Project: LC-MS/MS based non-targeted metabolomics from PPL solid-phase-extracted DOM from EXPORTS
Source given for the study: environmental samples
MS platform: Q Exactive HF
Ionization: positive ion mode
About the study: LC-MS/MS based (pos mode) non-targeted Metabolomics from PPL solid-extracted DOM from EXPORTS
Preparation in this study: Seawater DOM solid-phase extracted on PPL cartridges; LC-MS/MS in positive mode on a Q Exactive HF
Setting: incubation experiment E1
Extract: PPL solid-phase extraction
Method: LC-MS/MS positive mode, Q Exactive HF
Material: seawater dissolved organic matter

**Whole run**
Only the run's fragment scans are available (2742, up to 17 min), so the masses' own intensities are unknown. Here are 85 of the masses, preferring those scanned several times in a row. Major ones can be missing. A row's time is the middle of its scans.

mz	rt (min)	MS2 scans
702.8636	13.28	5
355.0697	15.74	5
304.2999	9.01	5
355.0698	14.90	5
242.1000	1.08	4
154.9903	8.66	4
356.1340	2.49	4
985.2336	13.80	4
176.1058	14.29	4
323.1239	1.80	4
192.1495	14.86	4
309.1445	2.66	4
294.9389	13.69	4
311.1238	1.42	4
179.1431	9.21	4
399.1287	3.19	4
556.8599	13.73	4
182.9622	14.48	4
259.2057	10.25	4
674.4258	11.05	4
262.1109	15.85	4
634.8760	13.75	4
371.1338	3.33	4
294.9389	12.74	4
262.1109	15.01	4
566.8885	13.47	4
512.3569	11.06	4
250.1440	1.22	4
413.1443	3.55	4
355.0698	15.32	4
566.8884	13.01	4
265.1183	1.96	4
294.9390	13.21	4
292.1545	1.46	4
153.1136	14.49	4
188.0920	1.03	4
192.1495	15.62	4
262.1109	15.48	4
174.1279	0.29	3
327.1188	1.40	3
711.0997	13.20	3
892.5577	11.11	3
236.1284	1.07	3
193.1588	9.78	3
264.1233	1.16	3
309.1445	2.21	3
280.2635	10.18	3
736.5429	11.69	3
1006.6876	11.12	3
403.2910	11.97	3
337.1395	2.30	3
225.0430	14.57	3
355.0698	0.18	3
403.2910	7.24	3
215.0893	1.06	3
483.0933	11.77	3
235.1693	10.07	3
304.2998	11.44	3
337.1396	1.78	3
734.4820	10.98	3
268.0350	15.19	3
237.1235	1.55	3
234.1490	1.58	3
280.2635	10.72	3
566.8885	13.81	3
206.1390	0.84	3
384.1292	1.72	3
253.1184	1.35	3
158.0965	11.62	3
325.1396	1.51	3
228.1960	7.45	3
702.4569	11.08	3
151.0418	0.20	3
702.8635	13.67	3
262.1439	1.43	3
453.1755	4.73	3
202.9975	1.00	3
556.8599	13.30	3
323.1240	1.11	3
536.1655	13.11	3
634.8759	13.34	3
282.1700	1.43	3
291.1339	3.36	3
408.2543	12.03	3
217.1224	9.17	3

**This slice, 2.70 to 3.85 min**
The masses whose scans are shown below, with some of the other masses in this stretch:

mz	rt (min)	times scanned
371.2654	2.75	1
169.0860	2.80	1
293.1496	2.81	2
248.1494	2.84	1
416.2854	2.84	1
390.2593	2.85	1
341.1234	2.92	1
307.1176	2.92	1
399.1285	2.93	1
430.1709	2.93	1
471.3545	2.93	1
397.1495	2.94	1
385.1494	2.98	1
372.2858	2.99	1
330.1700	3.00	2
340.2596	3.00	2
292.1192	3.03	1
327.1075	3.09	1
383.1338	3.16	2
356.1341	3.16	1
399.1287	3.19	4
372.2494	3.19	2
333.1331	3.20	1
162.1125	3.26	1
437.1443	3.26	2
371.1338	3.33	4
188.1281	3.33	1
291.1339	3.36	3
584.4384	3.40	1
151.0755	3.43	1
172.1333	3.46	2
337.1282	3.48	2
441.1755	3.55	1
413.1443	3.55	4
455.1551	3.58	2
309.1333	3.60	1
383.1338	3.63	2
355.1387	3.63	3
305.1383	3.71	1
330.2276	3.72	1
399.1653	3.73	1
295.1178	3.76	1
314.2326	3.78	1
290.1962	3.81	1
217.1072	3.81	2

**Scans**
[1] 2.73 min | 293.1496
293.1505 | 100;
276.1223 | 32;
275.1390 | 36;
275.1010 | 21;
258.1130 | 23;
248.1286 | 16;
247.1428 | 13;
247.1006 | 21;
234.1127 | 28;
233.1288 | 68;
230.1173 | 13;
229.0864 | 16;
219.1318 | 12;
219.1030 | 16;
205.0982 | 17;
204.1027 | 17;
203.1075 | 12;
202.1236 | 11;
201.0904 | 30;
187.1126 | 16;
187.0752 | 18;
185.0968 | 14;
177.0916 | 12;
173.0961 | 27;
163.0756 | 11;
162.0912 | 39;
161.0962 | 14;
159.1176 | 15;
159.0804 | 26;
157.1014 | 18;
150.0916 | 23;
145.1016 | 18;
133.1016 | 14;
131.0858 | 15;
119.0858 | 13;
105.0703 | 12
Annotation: Ion formula C15H21N2O4+; adduct and structure open. (p = 0.98).
Possible structures for C15H20N2O4 [M+H]+ (probability):
Bripiodionen, CC(C)C1OC(=C2C(=O)C(CC(N)=O)N=C2O)C=CC1C, p=11%
Epiderstatin, CC1CC(C)C(O)=NC1=CC(=O)CC1CC(=O)N=C(O)C1, p=11%
something else, p=78%
Assigned peaks:
m/z 293.1505 C15H21N2O4+ (precursor)
m/z 275.1390 C15H19N2O3+
m/z 258.1130 C15H16NO3+
m/z 248.1286 C14H18NO3+
m/z 234.1127 C13H16NO3+
m/z 233.1288 C13H17N2O2+
m/z 230.1173 C14H16NO2+
m/z 229.0864 C14H13O3+
m/z 219.1030 C13H15O3+
m/z 205.0982 C11H13N2O2+
m/z 204.1027 C12H14NO2+
m/z 203.1075 C13H15O2+
m/z 202.1236 C13H16NO+
m/z 187.1126 C13H15O+
m/z 187.0752 C12H11O2+
m/z 185.0968 C13H13O+
m/z 177.0916 C11H13O2+
m/z 173.0961 C12H13O+
m/z 163.0756 C10H11O2+
m/z 162.0912 C10H12NO+
m/z 161.0962 C11H13O+
m/z 159.1176 C12H15+
m/z 159.0804 C11H11O+
m/z 157.1014 C12H13+
m/z 150.0916 C9H12NO+
m/z 145.1016 C11H13+
m/z 133.1016 C10H13+
m/z 131.0858 C10H11+
m/z 119.0858 C9H11+
m/z 105.0703 C8H9+

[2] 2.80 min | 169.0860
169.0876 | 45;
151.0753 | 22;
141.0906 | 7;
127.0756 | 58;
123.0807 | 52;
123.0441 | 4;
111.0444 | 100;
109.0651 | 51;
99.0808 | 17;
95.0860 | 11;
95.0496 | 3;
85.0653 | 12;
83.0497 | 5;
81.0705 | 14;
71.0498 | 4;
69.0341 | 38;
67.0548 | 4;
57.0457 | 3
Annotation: Ion formula C9H13O3+; adduct and structure open. (p = 1.00).
Possible structures for C9H12O3 [M+H]+ (probability):
3-methyl-2-(3-oxobutyl)-2H-furan-5-one, CC(=O)CCC1OC(=O)C=C1C, p=18%
Epoxyoxophorone, CC1(C)CC(=O)C2OC2(C)C1=O, p=4%
2-(3-oxobutyl)cyclopentane-1,3-dione, CC(=O)CCC1C(=O)CCC1=O, p=3%
CC(=O)CCC1=C(C)COC1=O (in silico), p=3%
something else, p=72%
Assigned peaks:
m/z 169.0876 C9H13O3+ (precursor)
m/z 151.0753 C9H11O2+
m/z 141.0906 C8H13O2+
m/z 127.0756 C7H11O2+
m/z 123.0807 C8H11O+
m/z 123.0441 C7H7O2+
m/z 111.0444 C6H7O2+
m/z 109.0651 C7H9O+
m/z 99.0808 C6H11O+
m/z 95.0860 C7H11+
m/z 85.0653 C5H9O+
m/z 83.0497 C5H7O+
m/z 81.0705 C6H9+
m/z 69.0341 C4H5O+

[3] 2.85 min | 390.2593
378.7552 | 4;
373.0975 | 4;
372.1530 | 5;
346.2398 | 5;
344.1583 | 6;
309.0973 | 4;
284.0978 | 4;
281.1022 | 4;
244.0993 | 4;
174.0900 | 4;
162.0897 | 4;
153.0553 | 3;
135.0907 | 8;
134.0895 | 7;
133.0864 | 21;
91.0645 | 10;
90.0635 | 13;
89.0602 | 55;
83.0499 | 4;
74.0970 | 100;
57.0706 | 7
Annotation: By mass alone: 133.0864 C6H13O3+, 89.0602 C4H9O2+, 74.0970 C4H12N+. Often a marker: 133.0864 (polyethylene glycol unit), 89.0602 (polyethylene glycol unit); isomers are possible. Candidate ion formulas, none certain: C18H36N3O6+ 0.11. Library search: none.

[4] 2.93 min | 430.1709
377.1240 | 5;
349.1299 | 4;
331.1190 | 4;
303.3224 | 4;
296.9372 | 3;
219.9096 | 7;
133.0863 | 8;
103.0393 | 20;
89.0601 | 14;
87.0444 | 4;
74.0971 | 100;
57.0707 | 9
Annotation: Tentative composition C19H28NO10+. This ion alone may not settle the call. (p = 0.75).
Assigned peaks:
m/z 377.1240 C19H21O8+
m/z 349.1299 C18H21O7+
m/z 133.0863 C6H13O3+
m/z 103.0393 C4H7O3+
m/z 89.0601 C4H9O2+
m/z 57.0707 C4H9+

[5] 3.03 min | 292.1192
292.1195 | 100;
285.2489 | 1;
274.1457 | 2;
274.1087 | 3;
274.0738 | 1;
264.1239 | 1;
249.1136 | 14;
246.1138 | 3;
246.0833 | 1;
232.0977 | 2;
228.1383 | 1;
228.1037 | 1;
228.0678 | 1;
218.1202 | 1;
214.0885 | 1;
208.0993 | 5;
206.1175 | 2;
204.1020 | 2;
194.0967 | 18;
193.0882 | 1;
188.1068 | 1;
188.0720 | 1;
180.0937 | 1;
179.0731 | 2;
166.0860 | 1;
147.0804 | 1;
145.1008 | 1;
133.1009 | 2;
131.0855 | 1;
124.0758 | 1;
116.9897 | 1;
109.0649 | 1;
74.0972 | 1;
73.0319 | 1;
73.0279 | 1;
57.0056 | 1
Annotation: Reads as calcium adduct ion (CaC12H23NO3Na+). (p = 0.50)

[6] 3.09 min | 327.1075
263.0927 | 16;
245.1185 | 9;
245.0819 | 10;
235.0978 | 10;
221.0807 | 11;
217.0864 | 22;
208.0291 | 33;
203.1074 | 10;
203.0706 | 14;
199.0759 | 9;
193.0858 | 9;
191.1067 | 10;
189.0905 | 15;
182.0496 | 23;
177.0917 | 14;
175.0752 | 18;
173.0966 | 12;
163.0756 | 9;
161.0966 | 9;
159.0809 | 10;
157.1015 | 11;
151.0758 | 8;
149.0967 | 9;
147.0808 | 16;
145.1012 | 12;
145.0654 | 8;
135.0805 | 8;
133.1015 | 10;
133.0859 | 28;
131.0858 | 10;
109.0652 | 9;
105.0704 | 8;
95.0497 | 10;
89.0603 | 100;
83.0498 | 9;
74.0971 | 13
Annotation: Likely formula C15H18O8 ([M+H]+, ion C15H19O8+). (p = 0.98).
Assigned peaks:
m/z 263.0927 C14H15O5+
m/z 245.0819 C14H13O4+
m/z 235.0978 C13H15O4+
m/z 221.0807 C12H13O4+
m/z 217.0864 C13H13O3+
m/z 203.1074 C13H15O2+
m/z 203.0706 C12H11O3+
m/z 199.0759 C13H11O2+
m/z 193.0858 C11H13O3+
m/z 191.1067 C12H15O2+
m/z 177.0917 C11H13O2+
m/z 175.0752 C11H11O2+
m/z 173.0966 C12H13O+
m/z 163.0756 C10H11O2+
m/z 161.0966 C11H13O+
m/z 159.0809 C11H11O+
m/z 157.1015 C12H13+
m/z 151.0758 C9H11O2+
m/z 149.0967 C10H13O+
m/z 147.0808 C10H11O+
m/z 145.1012 C11H13+
m/z 145.0654 C10H9O+
m/z 135.0805 C9H11O+
m/z 133.1015 C10H13+
m/z 133.0859 C6H13O3+
m/z 131.0858 C10H11+
m/z 109.0652 C7H9O+
m/z 105.0704 C8H9+
m/z 95.0497 C6H7O+
m/z 89.0603 C4H9O2+
m/z 83.0498 C5H7O+

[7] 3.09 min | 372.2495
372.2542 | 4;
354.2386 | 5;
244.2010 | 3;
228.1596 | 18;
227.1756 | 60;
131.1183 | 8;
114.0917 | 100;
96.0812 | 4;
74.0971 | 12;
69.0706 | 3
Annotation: Likely formula C18H33N3O5 ([M+H]+, ion C18H34N3O5+). (p = 0.85).
Assigned peaks:
m/z 372.2542 C18H34N3O5+ (precursor)
m/z 228.1596 C12H22NO3+
m/z 227.1756 C12H23N2O2+
m/z 131.1183 C6H15N2O+
m/z 114.0917 C6H12NO+
m/z 74.0971 C4H12N+

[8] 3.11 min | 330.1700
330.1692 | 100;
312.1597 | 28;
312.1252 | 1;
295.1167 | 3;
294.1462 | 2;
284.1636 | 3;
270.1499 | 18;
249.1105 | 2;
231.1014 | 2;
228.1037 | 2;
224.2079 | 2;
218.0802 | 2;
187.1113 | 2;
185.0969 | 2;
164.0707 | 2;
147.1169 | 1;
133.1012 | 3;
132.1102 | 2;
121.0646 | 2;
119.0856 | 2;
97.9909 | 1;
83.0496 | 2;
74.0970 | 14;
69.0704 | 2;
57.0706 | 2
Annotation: Ion formula C19H24NO4+; adduct and structure open. (p = 1.00).
Assigned peaks:
m/z 330.1692 C19H24NO4+ (precursor)
m/z 312.1597 C19H22NO3+
m/z 270.1499 C17H20NO2+
m/z 231.1014 C14H15O3+
m/z 185.0969 C13H13O+
m/z 164.0707 C9H10NO2+
m/z 147.1169 C11H15+
m/z 133.1012 C10H13+
m/z 121.0646 C8H9O+
m/z 119.0856 C9H11+
m/z 83.0496 C5H7O+
m/z 74.0970 C4H12N+
m/z 69.0704 C5H9+
m/z 57.0706 C4H9+

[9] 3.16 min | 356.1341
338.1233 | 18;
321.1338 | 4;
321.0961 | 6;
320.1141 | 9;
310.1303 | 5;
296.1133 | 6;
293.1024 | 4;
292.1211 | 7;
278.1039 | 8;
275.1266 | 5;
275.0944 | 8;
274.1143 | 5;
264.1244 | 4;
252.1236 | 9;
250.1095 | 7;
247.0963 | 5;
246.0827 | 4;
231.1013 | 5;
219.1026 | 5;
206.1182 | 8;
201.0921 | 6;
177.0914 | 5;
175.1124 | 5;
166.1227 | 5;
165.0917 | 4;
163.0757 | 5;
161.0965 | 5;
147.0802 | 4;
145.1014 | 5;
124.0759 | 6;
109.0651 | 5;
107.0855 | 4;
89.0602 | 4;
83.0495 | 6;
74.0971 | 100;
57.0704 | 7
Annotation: Ion formula C16H22NO8+; adduct and structure open. (p = 0.98).
Assigned peaks:
m/z 320.1141 C16H18NO6+
m/z 310.1303 C15H20NO6+
m/z 296.1133 C14H18NO6+
m/z 293.1024 C15H17O6+
m/z 278.1039 C14H16NO5+
m/z 264.1244 C14H18NO4+
m/z 252.1236 C13H18NO4+
m/z 247.0963 C14H15O4+
m/z 231.1013 C14H15O3+
m/z 219.1026 C13H15O3+
m/z 206.1182 C12H16NO2+
m/z 201.0921 C13H13O2+
m/z 177.0914 C11H13O2+
m/z 175.1124 C12H15O+
m/z 166.1227 C10H16NO+
m/z 165.0917 C10H13O2+
m/z 163.0757 C10H11O2+
m/z 161.0965 C11H13O+
m/z 147.0802 C10H11O+
m/z 145.1014 C11H13+
m/z 124.0759 C7H10NO+
m/z 109.0651 C7H9O+
m/z 107.0855 C8H11+
m/z 89.0602 C4H9O2+
m/z 83.0495 C5H7O+
m/z 74.0971 C4H12N+
m/z 57.0704 C4H9+

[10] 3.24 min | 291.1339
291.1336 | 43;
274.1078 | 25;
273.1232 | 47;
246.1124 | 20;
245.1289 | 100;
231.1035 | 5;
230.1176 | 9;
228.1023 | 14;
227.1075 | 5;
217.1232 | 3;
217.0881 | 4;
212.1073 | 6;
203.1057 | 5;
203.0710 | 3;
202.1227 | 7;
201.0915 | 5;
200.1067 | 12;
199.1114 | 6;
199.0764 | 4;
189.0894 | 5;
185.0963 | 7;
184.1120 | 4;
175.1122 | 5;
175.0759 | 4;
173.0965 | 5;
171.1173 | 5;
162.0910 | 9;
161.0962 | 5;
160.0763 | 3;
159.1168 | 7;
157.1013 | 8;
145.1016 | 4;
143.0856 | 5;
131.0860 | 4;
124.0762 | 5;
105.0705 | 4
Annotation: Ion formula C15H19N2O4+; adduct and structure open. (p = 0.99).
Assigned peaks:
m/z 291.1336 C15H19N2O4+ (precursor)
m/z 274.1078 C15H16NO4+
m/z 273.1232 C15H17N2O3+
m/z 246.1124 C14H16NO3+
m/z 245.1289 C14H17N2O2+
m/z 230.1176 C14H16NO2+
m/z 228.1023 C14H14NO2+
m/z 212.1073 C14H14NO+
m/z 202.1227 C13H16NO+
m/z 201.0915 C13H13O2+
m/z 200.1067 C13H14NO+
m/z 199.1114 C14H15O+
m/z 185.0963 C13H13O+
m/z 175.1122 C12H15O+
m/z 173.0965 C12H13O+
m/z 171.1173 C13H15+
m/z 162.0910 C10H12NO+
m/z 161.0962 C11H13O+
m/z 159.1168 C12H15+
m/z 157.1013 C12H13+
m/z 145.1016 C11H13+
m/z 143.0856 C11H11+
m/z 131.0860 C10H11+
m/z 124.0762 C7H10NO+

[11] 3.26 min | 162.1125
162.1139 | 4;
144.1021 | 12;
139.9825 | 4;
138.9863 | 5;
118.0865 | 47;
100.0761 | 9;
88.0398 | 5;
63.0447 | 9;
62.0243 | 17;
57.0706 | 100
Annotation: Ion formula C7H16NO3+; adduct and structure open. (p = 1.00). Likely class: Carboxylic acids and derivatives.
Assigned peaks:
m/z 162.1139 C7H16NO3+ (precursor)
m/z 144.1021 C7H14NO2+
m/z 118.0865 C5H12NO2+
m/z 100.0761 C5H10NO+
m/z 88.0398 C3H6NO2+
m/z 63.0447 C2H7O2+
m/z 62.0243 CH4NO2+
m/z 57.0706 C4H9+

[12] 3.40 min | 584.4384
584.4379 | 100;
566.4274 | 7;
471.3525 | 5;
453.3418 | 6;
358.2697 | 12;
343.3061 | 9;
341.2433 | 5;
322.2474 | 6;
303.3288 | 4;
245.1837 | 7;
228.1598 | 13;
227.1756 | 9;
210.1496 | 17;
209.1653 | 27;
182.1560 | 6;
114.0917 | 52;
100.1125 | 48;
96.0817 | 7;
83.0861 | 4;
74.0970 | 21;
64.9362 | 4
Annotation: Likely formula C30H57N5O6 ([M+H]+, ion C30H58N5O6+). (p = 0.97). Likely class: Fatty Acyls.
Assigned peaks:
m/z 584.4379 C30H58N5O6+ (precursor)
m/z 341.2433 C16H31N5O3+•
m/z 228.1598 C12H22NO3+
m/z 227.1756 C12H23N2O2+
m/z 210.1496 C12H20NO2+
m/z 209.1653 C12H21N2O+
m/z 114.0917 C6H12NO+
m/z 100.1125 C6H14N+
m/z 96.0817 C6H10N+
m/z 83.0861 C6H11+
m/z 74.0970 C4H12N+

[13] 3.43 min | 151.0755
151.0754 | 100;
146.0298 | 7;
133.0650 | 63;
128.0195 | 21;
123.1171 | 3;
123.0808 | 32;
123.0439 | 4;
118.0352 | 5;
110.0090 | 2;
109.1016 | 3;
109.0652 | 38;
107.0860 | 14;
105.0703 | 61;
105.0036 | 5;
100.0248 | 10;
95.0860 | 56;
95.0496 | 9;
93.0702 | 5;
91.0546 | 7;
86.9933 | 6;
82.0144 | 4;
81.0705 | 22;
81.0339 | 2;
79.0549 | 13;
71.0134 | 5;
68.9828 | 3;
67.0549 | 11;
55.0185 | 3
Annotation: Ion formula C9H11O2+; adduct and structure open. (p = 1.00).
Assigned peaks:
m/z 151.0754 C9H11O2+ (precursor)
m/z 133.0650 C9H9O+
m/z 123.0808 C8H11O+
m/z 123.0439 C7H7O2+
m/z 109.0652 C7H9O+
m/z 107.0860 C8H11+
m/z 105.0703 C8H9+
m/z 95.0860 C7H11+
m/z 95.0496 C6H7O+
m/z 93.0702 C7H9+
m/z 91.0546 C7H7+
m/z 81.0705 C6H9+
m/z 79.0549 C6H7+
m/z 71.0134 C3H3O2+
m/z 67.0549 C5H7+
m/z 55.0185 C3H3O+

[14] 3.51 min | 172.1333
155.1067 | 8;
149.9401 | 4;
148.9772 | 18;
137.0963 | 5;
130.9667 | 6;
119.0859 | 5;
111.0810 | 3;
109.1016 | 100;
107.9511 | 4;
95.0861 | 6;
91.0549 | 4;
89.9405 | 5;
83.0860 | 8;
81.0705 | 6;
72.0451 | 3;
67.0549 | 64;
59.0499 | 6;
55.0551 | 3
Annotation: Likely formula C9H14O2 ([M+NH4]+, ion C9H18NO2+). (p = 0.93).
Assigned peaks:
m/z 155.1067 C9H15O2+
m/z 137.0963 C9H13O+
m/z 119.0859 C9H11+
m/z 109.1016 C8H13+
m/z 95.0861 C7H11+
m/z 83.0860 C6H11+
m/z 81.0705 C6H9+
m/z 67.0549 C5H7+
m/z 59.0499 C3H7O+

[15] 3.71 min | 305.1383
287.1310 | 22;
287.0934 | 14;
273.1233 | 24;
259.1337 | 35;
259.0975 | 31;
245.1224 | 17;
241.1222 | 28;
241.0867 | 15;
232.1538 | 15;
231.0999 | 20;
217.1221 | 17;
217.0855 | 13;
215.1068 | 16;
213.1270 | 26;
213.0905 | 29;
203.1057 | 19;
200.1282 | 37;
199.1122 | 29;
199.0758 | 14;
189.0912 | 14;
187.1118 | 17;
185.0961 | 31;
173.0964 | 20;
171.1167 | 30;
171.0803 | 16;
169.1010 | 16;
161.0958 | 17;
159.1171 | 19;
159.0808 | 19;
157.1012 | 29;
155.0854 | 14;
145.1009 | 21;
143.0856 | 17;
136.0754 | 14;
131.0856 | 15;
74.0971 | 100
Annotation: Mass differences fit CH2O2 to 259.1337, C2H6O to 259.0975, CH2O2 + H2O to 241.1222, C5H8O4 to 173.0964. By mass alone: 159.1171 C12H15+, 157.1012 C12H13+, 143.0856 C11H11+, 131.0856 C10H11+, 74.0971 C4H12N+. Formula: undetermined. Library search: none.

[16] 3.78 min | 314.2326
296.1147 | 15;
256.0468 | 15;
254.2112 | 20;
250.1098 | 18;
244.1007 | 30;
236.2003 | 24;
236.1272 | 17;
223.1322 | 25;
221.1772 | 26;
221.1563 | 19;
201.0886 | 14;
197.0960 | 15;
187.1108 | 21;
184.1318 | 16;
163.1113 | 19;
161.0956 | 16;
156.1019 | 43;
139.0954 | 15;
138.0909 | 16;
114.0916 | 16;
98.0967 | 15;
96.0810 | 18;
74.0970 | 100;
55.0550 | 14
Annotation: Ion formula C17H32NO4+; adduct and structure open. (p = 0.96).
Assigned peaks:
m/z 221.1772 C14H23NO+•
m/z 163.1113 C11H15O+
m/z 161.0956 C11H13O+
m/z 156.1019 C8H14NO2+
m/z 138.0909 C8H12NO+
m/z 114.0916 C6H12NO+
m/z 98.0967 C6H12N+
m/z 96.0810 C6H10N+
m/z 74.0970 C4H12N+
m/z 55.0550 C4H7+

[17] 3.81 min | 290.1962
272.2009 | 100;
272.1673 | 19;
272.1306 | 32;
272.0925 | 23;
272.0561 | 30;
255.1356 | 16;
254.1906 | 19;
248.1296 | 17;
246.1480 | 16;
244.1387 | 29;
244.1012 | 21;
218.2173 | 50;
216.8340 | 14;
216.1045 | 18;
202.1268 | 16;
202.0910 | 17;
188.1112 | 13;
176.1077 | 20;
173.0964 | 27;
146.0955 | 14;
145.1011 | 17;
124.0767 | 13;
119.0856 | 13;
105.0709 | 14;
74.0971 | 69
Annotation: By mass alone: 74.0971 C4H12N+. Formula: undetermined. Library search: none.

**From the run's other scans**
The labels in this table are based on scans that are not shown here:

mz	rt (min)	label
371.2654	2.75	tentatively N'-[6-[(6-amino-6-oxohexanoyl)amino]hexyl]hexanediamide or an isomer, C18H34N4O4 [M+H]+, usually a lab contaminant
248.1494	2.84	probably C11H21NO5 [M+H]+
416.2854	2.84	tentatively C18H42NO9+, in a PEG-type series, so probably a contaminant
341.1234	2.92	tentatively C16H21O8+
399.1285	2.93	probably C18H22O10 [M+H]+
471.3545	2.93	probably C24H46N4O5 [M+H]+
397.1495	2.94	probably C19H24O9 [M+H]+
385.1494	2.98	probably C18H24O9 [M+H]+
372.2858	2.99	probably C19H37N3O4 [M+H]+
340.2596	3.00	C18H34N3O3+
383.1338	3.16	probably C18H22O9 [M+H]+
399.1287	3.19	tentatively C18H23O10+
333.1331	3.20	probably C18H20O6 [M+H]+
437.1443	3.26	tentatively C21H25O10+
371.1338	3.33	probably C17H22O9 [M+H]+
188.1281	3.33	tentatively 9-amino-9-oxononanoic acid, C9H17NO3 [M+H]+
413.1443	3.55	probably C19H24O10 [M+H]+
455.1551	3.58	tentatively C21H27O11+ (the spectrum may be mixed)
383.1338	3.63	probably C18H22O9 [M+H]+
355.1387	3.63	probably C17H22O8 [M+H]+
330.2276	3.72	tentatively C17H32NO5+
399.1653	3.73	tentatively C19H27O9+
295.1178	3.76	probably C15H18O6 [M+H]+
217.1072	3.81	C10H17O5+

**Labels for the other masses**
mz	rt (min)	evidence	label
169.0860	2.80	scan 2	C9H13O3+
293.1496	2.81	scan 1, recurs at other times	C15H21N2O4+ (perhaps background, or a peak's tail)
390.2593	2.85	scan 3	unassigned
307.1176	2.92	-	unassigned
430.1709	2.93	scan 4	tentatively C19H28NO10+
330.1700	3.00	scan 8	C19H24NO4+
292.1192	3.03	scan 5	probably a calcium adduct ion
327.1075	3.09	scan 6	probably C15H18O8 [M+H]+
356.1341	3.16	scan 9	C16H22NO8+
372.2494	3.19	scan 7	probably C18H33N3O5 [M+H]+
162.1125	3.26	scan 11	C7H16NO3+
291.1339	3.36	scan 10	C15H19N2O4+
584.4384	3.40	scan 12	probably C30H57N5O6 [M+H]+
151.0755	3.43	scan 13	C9H11O2+
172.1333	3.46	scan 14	probably C9H14O2 [M+NH4]+
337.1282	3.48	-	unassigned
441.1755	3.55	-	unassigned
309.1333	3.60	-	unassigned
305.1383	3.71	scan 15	unassigned
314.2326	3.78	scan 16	C17H32NO4+
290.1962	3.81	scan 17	unassigned